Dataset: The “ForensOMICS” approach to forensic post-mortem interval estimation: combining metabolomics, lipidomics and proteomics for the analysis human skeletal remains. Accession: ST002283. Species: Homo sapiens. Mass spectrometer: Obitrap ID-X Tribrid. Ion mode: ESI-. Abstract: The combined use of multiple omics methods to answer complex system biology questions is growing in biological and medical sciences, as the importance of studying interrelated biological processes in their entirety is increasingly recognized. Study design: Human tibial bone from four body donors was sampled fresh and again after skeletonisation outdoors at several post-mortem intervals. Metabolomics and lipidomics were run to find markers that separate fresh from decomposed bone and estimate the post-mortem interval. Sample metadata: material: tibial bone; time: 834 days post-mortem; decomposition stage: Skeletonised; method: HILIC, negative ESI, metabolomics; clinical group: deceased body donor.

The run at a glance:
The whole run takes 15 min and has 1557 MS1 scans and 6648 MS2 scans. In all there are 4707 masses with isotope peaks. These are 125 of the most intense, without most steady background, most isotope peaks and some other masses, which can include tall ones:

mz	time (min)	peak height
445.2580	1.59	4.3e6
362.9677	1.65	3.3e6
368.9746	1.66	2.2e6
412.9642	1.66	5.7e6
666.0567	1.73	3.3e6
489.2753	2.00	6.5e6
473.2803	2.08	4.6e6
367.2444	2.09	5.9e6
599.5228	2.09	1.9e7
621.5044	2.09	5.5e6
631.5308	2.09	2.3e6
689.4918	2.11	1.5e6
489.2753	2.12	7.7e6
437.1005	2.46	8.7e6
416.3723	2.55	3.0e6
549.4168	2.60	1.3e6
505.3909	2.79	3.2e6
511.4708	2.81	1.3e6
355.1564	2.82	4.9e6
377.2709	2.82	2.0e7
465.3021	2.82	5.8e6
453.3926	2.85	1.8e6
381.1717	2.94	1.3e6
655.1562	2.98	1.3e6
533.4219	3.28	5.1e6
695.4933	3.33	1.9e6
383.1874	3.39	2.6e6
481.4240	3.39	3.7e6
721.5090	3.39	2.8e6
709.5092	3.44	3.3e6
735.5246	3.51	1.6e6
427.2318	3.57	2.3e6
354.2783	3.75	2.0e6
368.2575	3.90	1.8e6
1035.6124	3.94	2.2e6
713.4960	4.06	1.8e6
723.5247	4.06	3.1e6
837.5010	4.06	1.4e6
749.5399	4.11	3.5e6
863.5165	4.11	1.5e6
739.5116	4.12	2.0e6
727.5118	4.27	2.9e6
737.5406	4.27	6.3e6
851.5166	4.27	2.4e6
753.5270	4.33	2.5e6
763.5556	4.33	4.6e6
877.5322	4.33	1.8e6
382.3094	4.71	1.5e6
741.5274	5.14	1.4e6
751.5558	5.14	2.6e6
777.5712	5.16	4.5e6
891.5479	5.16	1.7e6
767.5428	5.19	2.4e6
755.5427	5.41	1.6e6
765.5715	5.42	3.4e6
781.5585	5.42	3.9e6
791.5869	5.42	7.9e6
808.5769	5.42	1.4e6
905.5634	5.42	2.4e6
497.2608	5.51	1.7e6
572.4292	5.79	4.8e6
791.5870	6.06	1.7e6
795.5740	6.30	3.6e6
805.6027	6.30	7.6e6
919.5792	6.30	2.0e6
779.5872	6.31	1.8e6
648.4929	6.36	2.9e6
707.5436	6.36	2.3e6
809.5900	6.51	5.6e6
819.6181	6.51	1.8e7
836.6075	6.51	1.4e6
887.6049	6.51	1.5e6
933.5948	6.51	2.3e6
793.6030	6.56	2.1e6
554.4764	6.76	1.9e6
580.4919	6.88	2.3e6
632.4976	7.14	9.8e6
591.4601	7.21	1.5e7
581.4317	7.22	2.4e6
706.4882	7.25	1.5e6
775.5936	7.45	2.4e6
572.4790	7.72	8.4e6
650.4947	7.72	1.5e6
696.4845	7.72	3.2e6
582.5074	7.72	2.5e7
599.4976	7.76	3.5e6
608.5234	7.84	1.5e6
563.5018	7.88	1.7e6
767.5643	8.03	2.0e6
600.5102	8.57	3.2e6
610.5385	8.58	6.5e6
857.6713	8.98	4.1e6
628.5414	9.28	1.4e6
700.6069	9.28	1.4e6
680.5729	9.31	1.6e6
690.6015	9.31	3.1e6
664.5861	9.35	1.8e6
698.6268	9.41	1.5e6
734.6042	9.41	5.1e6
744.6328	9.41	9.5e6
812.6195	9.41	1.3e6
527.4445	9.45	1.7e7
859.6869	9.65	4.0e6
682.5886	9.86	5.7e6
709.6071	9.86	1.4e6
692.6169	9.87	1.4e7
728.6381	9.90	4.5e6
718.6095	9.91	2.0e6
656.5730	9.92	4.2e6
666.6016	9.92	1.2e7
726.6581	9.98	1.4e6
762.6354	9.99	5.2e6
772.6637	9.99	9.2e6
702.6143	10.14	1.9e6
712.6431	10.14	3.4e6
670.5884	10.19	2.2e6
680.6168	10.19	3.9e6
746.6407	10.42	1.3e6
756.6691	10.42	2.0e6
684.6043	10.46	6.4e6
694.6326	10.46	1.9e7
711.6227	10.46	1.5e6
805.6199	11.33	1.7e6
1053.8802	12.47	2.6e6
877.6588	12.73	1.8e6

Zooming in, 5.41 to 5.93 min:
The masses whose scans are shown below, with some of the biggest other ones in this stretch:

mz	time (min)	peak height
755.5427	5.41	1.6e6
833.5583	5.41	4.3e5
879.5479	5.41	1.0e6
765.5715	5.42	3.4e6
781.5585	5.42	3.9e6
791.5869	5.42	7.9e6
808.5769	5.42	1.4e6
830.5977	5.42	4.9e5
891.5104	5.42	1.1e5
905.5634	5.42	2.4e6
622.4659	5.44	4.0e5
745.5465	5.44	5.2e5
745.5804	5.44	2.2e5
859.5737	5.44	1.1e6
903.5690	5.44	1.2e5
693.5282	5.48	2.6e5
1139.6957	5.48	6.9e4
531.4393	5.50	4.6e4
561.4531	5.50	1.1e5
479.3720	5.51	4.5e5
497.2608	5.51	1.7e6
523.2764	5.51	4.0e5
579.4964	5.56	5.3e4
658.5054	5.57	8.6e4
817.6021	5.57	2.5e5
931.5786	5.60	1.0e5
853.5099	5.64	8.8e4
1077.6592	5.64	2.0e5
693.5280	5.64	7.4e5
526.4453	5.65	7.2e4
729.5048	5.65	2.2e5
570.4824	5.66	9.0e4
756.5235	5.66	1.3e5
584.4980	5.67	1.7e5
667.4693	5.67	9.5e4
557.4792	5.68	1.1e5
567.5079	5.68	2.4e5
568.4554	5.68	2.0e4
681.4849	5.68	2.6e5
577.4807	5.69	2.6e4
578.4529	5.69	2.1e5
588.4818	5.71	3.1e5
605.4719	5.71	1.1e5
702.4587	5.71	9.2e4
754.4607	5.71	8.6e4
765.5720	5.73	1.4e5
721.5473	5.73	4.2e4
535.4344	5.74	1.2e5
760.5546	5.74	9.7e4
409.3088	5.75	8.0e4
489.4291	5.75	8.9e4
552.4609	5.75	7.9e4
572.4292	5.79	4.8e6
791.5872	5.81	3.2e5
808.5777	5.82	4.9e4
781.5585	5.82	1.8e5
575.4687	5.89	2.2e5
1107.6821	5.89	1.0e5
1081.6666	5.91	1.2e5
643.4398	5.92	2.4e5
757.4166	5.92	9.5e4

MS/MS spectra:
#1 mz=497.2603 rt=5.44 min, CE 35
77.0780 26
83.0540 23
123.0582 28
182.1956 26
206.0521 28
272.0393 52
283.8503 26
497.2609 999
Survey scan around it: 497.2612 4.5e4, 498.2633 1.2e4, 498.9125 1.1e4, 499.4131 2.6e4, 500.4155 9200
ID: Formula only (level 4): C32H35FN2O2, [M-H]-.
Assigned peaks:
77.0780 C4H10F-
123.0582 C3H8FN2O2-
497.2609 C32H34FN2O2- precursor

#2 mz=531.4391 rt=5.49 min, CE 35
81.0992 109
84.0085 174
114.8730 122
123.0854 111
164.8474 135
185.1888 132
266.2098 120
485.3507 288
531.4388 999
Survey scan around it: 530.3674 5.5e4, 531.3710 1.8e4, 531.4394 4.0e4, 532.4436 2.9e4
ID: Ion formula C34H59O4-; adduct and structure open. This scan alone may not settle the call.

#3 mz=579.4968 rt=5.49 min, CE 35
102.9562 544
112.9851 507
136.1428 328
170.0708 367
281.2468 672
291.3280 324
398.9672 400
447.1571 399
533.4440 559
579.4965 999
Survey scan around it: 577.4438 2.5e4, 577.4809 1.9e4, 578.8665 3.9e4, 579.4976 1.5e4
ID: Ion formula probably C36H67O5-. This scan alone may not settle the call. Some main peaks are unassigned, so the spectrum may be mixed. The spectrum may be mixed.

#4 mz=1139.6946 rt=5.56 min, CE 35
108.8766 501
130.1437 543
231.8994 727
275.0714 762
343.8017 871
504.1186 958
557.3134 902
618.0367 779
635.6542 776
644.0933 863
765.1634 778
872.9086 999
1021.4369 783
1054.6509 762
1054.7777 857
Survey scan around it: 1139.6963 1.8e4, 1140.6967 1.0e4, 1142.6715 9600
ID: Ion formula probably C60H91N12O10-. Some main peaks are unassigned, so the spectrum may be mixed.

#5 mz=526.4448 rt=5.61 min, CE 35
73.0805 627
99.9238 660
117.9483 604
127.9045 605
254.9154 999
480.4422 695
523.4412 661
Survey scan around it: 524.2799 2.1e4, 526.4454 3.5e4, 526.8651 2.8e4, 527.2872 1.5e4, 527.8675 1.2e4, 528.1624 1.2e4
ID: Ion formula probably C31H60NO5-. This scan alone may not settle the call. Some main peaks are unassigned, so the spectrum may be mixed.

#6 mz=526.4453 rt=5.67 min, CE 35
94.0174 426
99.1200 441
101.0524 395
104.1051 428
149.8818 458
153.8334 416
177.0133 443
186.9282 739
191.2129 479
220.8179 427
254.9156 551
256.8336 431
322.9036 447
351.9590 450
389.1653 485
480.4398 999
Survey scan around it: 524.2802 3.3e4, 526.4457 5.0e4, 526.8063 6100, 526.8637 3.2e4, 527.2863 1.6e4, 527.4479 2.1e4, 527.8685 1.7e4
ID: Ion formula probably C31H60NO5-. This scan alone may not settle the call. Some main peaks are unassigned, so the spectrum may be mixed.

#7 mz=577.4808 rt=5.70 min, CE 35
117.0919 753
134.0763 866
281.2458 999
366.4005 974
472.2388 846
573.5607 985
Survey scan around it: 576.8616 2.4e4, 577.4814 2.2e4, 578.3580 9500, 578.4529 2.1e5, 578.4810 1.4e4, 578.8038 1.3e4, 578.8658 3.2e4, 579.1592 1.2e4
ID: Ion formula C36H65O5-; adduct and structure open. This scan alone may not settle the call. Some main peaks are unassigned, so the spectrum may be mixed. The spectrum may be mixed.

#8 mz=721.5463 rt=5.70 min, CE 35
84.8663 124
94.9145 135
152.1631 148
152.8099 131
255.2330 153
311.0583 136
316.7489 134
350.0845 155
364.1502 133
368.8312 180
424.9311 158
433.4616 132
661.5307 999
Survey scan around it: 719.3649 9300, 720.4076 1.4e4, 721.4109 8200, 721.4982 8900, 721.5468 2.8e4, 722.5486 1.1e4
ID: Ion formula probably C38H78N2O8P-. This scan alone may not settle the call.

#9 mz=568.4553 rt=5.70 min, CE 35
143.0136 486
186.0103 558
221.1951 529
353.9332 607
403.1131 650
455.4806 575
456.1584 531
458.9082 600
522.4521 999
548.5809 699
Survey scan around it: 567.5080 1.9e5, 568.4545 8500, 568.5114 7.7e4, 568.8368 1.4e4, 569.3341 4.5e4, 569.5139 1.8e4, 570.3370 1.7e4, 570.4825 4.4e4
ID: Ion formula probably C33H62NO6-. This scan alone may not settle the call. Some main peaks are unassigned, so the spectrum may be mixed. The spectrum may be mixed.

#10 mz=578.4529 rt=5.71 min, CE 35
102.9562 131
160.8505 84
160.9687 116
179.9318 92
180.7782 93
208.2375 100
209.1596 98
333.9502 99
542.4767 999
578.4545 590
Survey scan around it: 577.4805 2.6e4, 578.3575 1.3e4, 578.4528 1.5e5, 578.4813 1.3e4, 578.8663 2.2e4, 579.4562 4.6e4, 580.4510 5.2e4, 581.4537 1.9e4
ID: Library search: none. Candidate ion formulas, none certain: C32H65ClNO5- 0.16. Precursor loses HCl to 542.4767.

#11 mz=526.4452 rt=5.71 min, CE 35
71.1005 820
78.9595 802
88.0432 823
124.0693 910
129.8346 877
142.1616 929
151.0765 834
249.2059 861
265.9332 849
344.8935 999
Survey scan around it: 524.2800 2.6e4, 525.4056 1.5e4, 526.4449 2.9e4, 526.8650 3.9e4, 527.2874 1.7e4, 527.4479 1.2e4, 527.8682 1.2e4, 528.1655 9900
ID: Ion formula probably C31H60NO5-. This scan alone may not settle the call. Some main peaks are unassigned, so the spectrum may be mixed. The spectrum may be mixed.

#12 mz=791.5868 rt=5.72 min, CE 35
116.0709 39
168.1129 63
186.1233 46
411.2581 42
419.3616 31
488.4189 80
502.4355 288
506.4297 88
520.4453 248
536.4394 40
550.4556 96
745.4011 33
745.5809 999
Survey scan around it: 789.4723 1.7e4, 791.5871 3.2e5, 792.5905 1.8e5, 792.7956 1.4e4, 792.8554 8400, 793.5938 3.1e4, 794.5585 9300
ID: Ion formula probably C42H84N2O9P-. This scan alone may not settle the call.
Assigned peaks:
488.4189 C28H59NO3P-
502.4355 C29H61NO3P-
506.4297 C28H61NO4P-
520.4453 C29H63NO4P-
536.4394 C29H63NO5P-
550.4556 C30H65NO5P-
745.5809 C41H82N2O7P- (CH2O2 lost)

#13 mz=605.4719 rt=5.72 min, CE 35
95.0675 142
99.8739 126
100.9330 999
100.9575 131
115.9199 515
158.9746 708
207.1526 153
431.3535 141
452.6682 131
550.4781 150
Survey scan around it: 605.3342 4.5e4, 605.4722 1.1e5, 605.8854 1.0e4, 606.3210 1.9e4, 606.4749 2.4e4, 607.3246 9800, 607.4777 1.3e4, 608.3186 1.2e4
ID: Ion formula probably C37H63O6-. The selected precursor is its M+2 isotope peak.

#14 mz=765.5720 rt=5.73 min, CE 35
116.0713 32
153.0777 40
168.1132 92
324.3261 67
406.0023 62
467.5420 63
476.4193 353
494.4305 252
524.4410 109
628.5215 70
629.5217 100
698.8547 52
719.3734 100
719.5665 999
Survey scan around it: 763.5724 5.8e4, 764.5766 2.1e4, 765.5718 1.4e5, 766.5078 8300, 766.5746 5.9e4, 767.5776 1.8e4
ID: Ion formula probably C40H82N2O9P-. This scan alone may not settle the call.
Assigned peaks:
324.3261 C21H42NO-
476.4193 C27H59NO3P-
494.4305 C27H61NO4P-
524.4410 C28H63NO5P-
719.5665 C39H80N2O7P- (CH2O2 lost)

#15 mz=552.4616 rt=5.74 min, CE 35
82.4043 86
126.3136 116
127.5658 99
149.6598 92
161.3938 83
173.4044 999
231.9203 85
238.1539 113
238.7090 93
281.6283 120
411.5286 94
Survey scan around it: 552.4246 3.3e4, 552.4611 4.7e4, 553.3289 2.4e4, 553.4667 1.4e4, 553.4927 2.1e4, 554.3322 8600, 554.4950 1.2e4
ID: Ion formula C33H62NO5-; adduct and structure open. This scan alone may not settle the call. Some main peaks are unassigned, so the spectrum may be mixed.

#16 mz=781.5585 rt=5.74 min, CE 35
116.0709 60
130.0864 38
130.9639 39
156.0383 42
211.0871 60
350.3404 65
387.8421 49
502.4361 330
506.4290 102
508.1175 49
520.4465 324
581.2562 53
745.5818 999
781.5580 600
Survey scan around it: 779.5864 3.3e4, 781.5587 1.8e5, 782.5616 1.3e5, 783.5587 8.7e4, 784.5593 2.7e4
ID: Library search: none. No confident formula. Precursor loses HCl to 745.5818.

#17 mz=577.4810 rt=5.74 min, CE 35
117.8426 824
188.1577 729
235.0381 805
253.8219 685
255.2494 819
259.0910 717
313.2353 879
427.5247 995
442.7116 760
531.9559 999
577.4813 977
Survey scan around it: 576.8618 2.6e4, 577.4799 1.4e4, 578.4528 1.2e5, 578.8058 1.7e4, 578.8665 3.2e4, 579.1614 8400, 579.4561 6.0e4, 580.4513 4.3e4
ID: Ion formula probably C36H65O5-. This scan alone may not settle the call. Some main peaks are unassigned, so the spectrum may be mixed. The spectrum may be mixed.

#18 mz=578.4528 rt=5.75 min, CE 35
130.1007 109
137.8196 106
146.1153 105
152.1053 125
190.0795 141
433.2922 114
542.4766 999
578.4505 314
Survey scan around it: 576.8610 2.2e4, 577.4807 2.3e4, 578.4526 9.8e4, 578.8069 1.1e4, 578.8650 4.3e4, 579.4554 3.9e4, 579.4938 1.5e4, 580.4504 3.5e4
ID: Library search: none. Candidate ion formulas, none certain: C32H65ClNO5- 0.10. Precursor loses HCl to 542.4766.

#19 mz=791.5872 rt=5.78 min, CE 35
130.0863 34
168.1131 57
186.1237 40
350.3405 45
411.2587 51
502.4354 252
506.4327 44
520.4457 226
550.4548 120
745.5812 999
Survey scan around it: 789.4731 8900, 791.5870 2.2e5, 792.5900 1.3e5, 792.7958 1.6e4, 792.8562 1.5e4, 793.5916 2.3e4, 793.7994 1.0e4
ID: Ion formula probably C42H84N2O9P-. This scan alone may not settle the call.
Assigned peaks:
350.3405 C23H44NO-
502.4354 C29H61NO3P-
506.4327 C28H61NO4P-
520.4457 C29H63NO4P-
745.5812 C41H82N2O7P- (CH2O2 lost)

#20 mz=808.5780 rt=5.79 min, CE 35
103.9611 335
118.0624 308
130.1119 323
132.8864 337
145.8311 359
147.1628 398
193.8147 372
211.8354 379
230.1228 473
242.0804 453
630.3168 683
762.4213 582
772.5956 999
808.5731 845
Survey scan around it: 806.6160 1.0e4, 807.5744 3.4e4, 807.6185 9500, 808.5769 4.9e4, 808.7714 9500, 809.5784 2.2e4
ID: Ion formula probably C42H83NO11P-. This scan alone may not settle the call. Some main peaks are unassigned, so the spectrum may be mixed.

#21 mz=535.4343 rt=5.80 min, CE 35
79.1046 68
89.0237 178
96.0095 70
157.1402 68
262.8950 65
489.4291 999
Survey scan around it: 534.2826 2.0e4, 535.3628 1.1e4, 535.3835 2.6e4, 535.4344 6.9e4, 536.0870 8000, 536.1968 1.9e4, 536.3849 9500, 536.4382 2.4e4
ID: Ion formula probably C33H59O5-.
Assigned peaks:
89.0237 C3H5O3-
489.4291 C32H57O3- (CH2O2 lost)

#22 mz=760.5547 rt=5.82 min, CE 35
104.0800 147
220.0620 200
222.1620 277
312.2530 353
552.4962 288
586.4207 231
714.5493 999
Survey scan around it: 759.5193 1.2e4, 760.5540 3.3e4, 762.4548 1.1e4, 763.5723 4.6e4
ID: Ion formula C41H78NO11-; adduct and structure open. Likely class: Sphingolipids. This scan alone may not settle the call.
Assigned peaks:
220.0620 C11H10NO4-
312.2530 C18H34NO3-
552.4962 C34H66NO4-
586.4207 C28H60NO11-
714.5493 C40H76NO9- (CH2O2 lost)

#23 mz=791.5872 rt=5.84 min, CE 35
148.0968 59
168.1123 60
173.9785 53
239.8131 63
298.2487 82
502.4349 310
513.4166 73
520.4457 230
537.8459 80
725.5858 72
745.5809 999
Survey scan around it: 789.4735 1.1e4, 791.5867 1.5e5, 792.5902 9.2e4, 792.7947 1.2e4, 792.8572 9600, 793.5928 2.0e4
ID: Ion formula probably C42H84N2O9P-. This scan alone may not settle the call.
Assigned peaks:
148.0968 C6H14NO3-
502.4349 C29H61NO3P-
520.4457 C29H63NO4P-
725.5858 C38H82N2O8P- (C4H2O lost)
745.5809 C41H82N2O7P- (CH2O2 lost)

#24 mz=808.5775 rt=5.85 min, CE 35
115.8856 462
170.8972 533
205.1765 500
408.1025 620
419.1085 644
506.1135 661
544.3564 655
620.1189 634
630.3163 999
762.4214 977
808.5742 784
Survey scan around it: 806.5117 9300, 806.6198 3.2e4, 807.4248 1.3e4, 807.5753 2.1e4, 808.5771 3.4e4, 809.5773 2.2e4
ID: Ion formula probably C42H83NO11P-. This scan alone may not settle the call. Some main peaks are unassigned, so the spectrum may be mixed.

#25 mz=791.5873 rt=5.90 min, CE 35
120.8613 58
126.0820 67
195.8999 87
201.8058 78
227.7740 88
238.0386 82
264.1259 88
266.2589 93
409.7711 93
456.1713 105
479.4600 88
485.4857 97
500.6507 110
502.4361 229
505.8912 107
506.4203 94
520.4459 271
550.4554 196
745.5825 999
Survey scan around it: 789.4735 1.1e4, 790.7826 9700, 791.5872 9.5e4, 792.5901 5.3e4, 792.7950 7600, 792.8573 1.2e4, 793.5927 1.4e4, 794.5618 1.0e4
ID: Ion formula probably C42H84N2O9P-. This scan alone may not settle the call.
Assigned peaks:
502.4361 C29H61NO3P-
506.4203 C31H56NO4-
520.4459 C29H63NO4P-
550.4554 C30H65NO5P-
745.5825 C41H82N2O7P- (CH2O2 lost)

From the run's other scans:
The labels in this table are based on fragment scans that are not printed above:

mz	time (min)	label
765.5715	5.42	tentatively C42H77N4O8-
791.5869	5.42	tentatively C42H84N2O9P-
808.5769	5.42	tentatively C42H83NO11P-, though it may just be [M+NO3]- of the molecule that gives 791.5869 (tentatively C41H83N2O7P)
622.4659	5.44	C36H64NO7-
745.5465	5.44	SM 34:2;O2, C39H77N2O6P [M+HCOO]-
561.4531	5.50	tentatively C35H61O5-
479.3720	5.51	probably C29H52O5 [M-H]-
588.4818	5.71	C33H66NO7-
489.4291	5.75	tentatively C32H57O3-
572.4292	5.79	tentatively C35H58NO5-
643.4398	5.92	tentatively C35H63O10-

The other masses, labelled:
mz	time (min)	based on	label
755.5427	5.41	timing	probably [M+Cl]- of the molecule that gives 765.5715 (tentatively C41H76N4O6)
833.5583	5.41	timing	probably [M+HCOO+HCOONa]- of the molecule that gives 765.5715 (tentatively C41H76N4O6)
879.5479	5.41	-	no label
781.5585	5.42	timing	probably [M+Cl]- of the molecule that gives 791.5869 (tentatively C41H83N2O7P)
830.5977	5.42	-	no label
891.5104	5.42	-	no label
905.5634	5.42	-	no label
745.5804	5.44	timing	probably [M-H]- of the molecule that gives 791.5869 (tentatively C41H83N2O7P)
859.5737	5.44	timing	probably [M+HCOO+HCOONa]- of the molecule that gives 791.5869 (tentatively C41H83N2O7P)
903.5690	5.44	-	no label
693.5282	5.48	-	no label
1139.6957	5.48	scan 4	tentatively C60H91N12O10- (the spectrum may be mixed)
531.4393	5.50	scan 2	probably C34H59O4-
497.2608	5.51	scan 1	probably C32H35FN2O2 [M-H]-
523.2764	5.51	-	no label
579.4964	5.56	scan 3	tentatively C36H67O5- (the spectrum may be mixed)
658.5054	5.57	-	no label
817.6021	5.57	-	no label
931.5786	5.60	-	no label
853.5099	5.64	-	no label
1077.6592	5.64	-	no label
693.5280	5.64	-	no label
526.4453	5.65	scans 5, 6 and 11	tentatively C31H60NO5- (the spectrum may be mixed)
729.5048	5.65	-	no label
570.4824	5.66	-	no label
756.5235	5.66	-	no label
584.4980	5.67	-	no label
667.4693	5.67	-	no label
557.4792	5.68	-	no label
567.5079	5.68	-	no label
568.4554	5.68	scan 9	tentatively C33H62NO6- (the spectrum may be mixed)
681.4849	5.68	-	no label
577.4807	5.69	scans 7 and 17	probably C36H65O5- (the spectrum may be mixed)
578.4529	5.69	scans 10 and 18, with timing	probably [M+Cl]- of the molecule that gives 588.4818 (C32H65NO5)
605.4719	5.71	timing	probably [M+NO3]- of the molecule that gives 588.4818 (C32H65NO5)
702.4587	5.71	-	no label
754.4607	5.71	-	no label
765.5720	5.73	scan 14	tentatively C40H82N2O9P-
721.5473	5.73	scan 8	tentatively C38H78N2O8P-
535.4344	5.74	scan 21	tentatively C33H59O5-
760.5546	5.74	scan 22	probably C41H78NO11-
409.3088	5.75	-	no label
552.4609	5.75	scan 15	probably C33H62NO5- (the spectrum may be mixed)
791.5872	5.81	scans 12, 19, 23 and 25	tentatively C42H84N2O9P-
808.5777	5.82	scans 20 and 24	tentatively C42H83NO11P- (the spectrum may be mixed)
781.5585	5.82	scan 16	no label
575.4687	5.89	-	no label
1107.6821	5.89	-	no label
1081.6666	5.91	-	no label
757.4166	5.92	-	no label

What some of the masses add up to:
- At 5.42 min, 4 masses probably come from one molecule, C41H83N2O7P: 791.5869 [M+HCOO]-, 745.5804 [M-H]-, 781.5585 [M+Cl]- and 859.5737 [M+HCOO+HCOONa]-.
- At 5.42 min, 3 masses probably come from one molecule, C41H76N4O6: 765.5715 [M+HCOO]-, 755.5427 [M+Cl]- and 833.5583 [M+HCOO+HCOONa]-.
- At 5.71 min, 3 masses probably come from one molecule, C32H65NO5: 588.4818 [M+HCOO]-, 578.4529 [M+Cl]- and 605.4719 [M+NO3]-.